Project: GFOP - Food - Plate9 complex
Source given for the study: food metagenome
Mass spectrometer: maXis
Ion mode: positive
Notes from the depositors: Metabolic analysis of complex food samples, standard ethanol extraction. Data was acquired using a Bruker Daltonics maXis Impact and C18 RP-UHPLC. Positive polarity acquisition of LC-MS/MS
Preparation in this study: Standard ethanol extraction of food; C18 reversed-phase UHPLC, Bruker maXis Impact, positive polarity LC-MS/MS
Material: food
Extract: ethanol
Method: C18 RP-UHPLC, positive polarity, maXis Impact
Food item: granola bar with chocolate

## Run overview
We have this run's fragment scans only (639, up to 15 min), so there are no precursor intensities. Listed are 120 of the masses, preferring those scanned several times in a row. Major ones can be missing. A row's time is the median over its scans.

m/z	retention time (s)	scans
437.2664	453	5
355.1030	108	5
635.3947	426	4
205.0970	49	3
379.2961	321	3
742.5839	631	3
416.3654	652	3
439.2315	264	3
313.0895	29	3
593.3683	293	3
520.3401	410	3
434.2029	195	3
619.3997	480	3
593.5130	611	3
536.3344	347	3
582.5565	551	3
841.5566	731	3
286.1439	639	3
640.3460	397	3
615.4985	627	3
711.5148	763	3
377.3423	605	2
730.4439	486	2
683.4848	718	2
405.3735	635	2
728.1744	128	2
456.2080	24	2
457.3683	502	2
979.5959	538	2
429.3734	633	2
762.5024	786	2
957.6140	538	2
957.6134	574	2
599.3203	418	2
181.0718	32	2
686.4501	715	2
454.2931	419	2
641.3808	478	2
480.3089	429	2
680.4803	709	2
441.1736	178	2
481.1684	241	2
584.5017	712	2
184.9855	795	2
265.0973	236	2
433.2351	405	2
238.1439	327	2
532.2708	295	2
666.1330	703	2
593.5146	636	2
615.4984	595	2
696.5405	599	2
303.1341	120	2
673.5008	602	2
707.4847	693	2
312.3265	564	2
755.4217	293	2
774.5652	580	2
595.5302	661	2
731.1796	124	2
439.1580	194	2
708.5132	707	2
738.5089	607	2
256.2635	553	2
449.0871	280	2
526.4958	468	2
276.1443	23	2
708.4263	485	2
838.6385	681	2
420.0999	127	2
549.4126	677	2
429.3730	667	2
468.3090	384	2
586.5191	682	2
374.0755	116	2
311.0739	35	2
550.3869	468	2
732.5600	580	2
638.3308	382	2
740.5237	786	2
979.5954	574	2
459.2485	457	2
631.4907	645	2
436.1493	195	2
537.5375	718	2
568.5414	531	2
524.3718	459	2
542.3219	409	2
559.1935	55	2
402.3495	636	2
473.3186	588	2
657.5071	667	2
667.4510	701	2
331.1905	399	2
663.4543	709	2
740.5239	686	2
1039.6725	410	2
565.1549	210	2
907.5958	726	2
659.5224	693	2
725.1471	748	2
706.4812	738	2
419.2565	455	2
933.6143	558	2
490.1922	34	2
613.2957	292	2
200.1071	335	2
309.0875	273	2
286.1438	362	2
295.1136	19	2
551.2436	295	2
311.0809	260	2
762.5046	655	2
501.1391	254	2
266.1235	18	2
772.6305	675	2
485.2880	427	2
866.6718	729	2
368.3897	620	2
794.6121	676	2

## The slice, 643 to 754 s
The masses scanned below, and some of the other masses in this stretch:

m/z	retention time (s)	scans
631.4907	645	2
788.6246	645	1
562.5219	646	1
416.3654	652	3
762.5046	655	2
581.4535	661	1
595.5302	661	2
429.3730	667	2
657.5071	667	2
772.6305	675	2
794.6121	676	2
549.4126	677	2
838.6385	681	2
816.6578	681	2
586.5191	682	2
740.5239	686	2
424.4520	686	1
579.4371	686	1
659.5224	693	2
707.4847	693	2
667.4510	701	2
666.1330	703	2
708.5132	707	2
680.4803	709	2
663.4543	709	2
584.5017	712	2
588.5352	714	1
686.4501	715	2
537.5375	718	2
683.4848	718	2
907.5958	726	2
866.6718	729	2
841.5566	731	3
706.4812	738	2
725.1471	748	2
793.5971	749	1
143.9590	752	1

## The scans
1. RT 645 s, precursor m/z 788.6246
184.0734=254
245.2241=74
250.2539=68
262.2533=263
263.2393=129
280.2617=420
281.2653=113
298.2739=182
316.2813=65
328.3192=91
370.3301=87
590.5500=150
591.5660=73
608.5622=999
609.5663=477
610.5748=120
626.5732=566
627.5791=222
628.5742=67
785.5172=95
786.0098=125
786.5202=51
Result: Tentatively the lipid HexCer 38:1;O4 (C44H85NO10, [M+H]+).
Peak assignments:
  626.5732 = C38H76NO5+
  610.5748 = C38H76NO4+
  608.5622 = C38H74NO4+
  590.5500 = C38H72NO3+
  370.3301 = C22H44NO3+
  328.3192 = C20H42NO2+
  298.2739 = C18H36NO2+
  280.2617 = C18H34NO+
  262.2533 = C18H32N+

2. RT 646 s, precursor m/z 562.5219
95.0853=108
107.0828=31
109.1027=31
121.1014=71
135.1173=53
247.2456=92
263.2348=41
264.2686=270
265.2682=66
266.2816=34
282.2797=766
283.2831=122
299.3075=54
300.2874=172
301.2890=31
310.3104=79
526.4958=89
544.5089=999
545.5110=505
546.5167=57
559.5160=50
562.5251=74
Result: Tentatively the lipid Cer 36:3;O2 (C36H67NO3, [M+H]+).
Peak assignments:
  544.5089 = C36H66NO2+ (loss of H2O)
  526.4958 = C36H64NO+ (loss of 2 H2O)
  310.3104 = C20H40NO+
  282.2797 = C18H36NO+
  264.2686 = C18H34N+
  135.1173 = C10H15+
  121.1014 = C9H13+
  95.0853 = C7H11+

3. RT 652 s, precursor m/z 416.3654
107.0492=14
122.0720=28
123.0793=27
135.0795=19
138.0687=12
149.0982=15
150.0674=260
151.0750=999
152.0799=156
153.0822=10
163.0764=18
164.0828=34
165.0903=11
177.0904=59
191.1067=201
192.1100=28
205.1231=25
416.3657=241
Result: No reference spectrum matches. Candidate ion formulas, none certain: C24H51NO2P+ 0.15.

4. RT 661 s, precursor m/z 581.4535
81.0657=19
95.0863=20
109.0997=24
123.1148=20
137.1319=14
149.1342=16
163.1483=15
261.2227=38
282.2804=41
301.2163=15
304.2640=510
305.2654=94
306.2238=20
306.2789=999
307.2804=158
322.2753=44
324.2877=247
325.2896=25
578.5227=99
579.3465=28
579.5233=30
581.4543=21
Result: Tentative composition C36H62NaO4+. This ion alone may not settle the call. Much of the strong signal is not assigned to this ion.

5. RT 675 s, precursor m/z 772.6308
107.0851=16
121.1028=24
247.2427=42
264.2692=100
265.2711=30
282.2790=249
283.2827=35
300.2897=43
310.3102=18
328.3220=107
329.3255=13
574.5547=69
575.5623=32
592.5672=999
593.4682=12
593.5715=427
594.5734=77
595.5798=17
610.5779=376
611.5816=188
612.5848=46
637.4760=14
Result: Likely formula C44H85NO9 ([M+H]+, ion C44H86NO9+).
Peak assignments:
  610.5779 = C38H76NO4+
  592.5672 = C38H74NO3+
  574.5547 = C38H72NO2+
  300.2897 = C18H38NO2+
  282.2790 = C18H36NO+
  264.2692 = C18H34N+

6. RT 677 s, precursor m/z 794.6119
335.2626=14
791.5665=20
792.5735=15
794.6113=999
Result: Elutes with scan 5, and together they fit one molecule, C44H85NO9, as [M+H]+ there and [M+Na]+ here. So this ion is probably C44H85NNaO9+.

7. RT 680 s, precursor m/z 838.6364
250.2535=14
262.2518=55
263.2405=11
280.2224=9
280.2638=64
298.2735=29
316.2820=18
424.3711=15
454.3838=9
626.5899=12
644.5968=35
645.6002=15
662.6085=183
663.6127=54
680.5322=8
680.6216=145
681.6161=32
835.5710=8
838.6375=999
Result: Tentatively the lipid HexCer 40:1;O4 (C46H89NO10, [M+Na]+). This ion alone may not settle the call.
Peak assignments:
  838.6375 = C46H89NNaO10+ precursor
  681.6161 = C44H82NaO3+
  680.5322 = C36H74NO10+
  662.6085 = C42H80NO4+
  454.3838 = C25H53NNaO4+
  298.2735 = C18H36NO2+
  280.2638 = C18H34NO+
  262.2518 = C18H32N+
  250.2535 = C17H32N+

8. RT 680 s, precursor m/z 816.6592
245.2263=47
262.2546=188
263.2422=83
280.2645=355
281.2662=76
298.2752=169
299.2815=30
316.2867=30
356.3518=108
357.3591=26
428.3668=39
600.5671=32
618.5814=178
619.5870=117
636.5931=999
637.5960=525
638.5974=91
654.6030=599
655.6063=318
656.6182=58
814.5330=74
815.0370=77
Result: Appears at about the same time as scan 7, and together they fit one molecule, C46H89NO10, as [M+Na]+ there and [M+H]+ here. Tentatively the lipid HexCer 40:1;O4 (C46H89NO10, [M+H]+).
Peak assignments:
  656.6182 = C40H82NO5+
  654.6030 = C40H80NO5+
  636.5931 = C40H78NO4+
  618.5814 = C40H76NO3+
  356.3518 = C22H46NO2+
  245.2263 = C18H29+

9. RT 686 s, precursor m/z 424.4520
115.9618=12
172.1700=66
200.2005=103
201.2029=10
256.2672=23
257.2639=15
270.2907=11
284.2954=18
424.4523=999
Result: Likely formula C28H57NO ([M+H]+, ion C28H58NO+). A better scan would help confirm this.
Ranked candidates for C28H57NO [M+H]+:
  N-hexadecyldodecanamide, CCCCCCCCCCCCCCCCNC(=O)CCCCCCCCCCC 0.37
  N-dodecylhexadecanamide, CCCCCCCCCCCCCCCC(=O)NCCCCCCCCCCCC 0.11
  N-octadecyldecanamide, CCCCCCCCCCCCCCCCCCNC(=O)CCCCCCCCC 0.06
  N-octylicosanamide, CCCCCCCCCCCCCCCCCCCC(=O)NCCCCCCCC 0.03
  N-tetradecyltetradecanamide, CCCCCCCCCCCCCCNC(=O)CCCCCCCCCCCCC 0.03
  other 0.40
Peak assignments:
  424.4523 = C28H58NO+ precursor
  284.2954 = C18H38NO+
  200.2005 = C12H26NO+
  172.1700 = C10H22NO+

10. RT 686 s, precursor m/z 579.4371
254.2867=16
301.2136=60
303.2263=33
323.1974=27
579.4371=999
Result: Tentative composition C36H60NaO4+.
Peak assignments:
  579.4371 = C36H60NaO4+ precursor
  323.1974 = C20H28NaO2+
  301.2136 = C18H30NaO2+

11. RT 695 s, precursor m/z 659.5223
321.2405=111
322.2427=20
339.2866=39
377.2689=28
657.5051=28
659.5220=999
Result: Likely formula C39H72O6 ([M+Na]+, ion C39H72NaO6+). Class: Glycerolipids.
Ranked candidates for C39H72O6 [M+Na]+:
  CCCCCCC(O)CC=CCCCCCCCC(=O)OCCCOC(=O)CCCCCCCC=CCC(O)CCCCCC 0.11
  CCCCCCC(O)CC=CCCCCCCCC(=O)OCC(C)OC(=O)CCCCCCCC=CCC(O)CCCCCC 0.06
  other 0.83
Peak assignments:
  659.5220 = C39H72NaO6+ precursor
  377.2689 = C23H37O4+
  339.2866 = C19H40NaO3+

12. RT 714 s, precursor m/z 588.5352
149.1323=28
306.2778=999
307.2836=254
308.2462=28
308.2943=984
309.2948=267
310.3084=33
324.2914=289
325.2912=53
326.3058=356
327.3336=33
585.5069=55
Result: Likely formula C38H69NO3 ([M+H]+, ion C38H70NO3+).
Ranked candidates for C38H69NO3 [M+H]+:
  CCCCCC=CCC=CCCCCCCCC(=O)NCCOC(=O)CCCCCCCC=CCCCCCCCC (in silico) 0.19
  other 0.81
Peak assignments:
  326.3058 = C20H40NO2+
  308.2943 = C20H38NO+
  306.2778 = C20H36NO+

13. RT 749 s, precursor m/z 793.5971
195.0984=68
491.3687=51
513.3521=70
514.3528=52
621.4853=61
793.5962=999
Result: Likely formula C48H82O7 ([M+Na]+, ion C48H82NaO7+).
Peak assignments:
  793.5962 = C48H82NaO7+ precursor
  513.3521 = C30H50NaO5+
  491.3687 = C28H52NaO5+
  195.0984 = C9H16NaO3+

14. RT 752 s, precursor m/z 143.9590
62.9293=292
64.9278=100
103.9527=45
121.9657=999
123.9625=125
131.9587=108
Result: Reads as inorganic or metal-containing ion.

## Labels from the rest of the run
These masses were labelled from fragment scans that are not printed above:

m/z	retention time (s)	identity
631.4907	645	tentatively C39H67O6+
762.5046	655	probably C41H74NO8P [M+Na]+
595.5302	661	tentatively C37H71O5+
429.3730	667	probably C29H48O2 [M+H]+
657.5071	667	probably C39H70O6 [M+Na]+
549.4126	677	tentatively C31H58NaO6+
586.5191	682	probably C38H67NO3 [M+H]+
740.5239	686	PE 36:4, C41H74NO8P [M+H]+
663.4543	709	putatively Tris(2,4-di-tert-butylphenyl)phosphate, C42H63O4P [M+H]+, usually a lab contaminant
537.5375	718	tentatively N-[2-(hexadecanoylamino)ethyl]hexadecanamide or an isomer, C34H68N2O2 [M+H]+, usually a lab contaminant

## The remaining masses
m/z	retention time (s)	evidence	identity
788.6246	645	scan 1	tentatively HexCer 38:1;O4, C44H85NO10 [M+H]+
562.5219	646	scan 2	tentatively Cer 36:3;O2, C36H67NO3 [M+H]+
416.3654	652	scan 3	unlabelled
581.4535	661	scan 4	tentatively C36H62NaO4+ (the spectrum may be mixed)
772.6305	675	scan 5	probably C44H85NO9 [M+H]+
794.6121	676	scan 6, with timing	probably [M+Na]+ of the molecule that gives 772.6305 (C44H85NO9)
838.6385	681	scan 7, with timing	probably [M+Na]+ of the molecule that gives 816.6578 (tentatively HexCer 40:1;O4)
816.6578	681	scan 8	tentatively HexCer 40:1;O4, C46H89NO10 [M+H]+
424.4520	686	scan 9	probably C28H57NO [M+H]+
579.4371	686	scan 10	tentatively C36H60NaO4+
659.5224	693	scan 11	probably C39H72O6 [M+Na]+
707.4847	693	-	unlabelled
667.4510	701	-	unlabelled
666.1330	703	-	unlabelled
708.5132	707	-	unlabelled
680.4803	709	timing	probably [M+NH4]+ of the molecule that gives 663.4543 (putatively Tris(2,4-di-tert-butylphenyl)phosphate), usually a lab contaminant
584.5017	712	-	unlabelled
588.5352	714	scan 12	probably C38H69NO3 [M+H]+
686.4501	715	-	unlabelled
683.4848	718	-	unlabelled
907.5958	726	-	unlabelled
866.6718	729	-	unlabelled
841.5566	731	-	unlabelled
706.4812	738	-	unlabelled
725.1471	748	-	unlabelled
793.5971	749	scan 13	probably C48H82O7 [M+Na]+
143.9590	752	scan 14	probably an inorganic or metal-containing ion

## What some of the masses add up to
- At 675 s, 2 masses probably come from one molecule, C44H85NO9: 772.6305 [M+H]+ and 794.6121 [M+Na]+.
- At 681 s, 2 masses probably come from one molecule, tentatively HexCer 40:1;O4 (C46H89NO10): 816.6578 [M+H]+ and 838.6385 [M+Na]+.
- At 709 s, 2 masses probably come from one molecule, putatively Tris(2,4-di-tert-butylphenyl)phosphate (C42H63O4P), usually a lab contaminant: 663.4543 [M+H]+ and 680.4803 [M+NH4]+.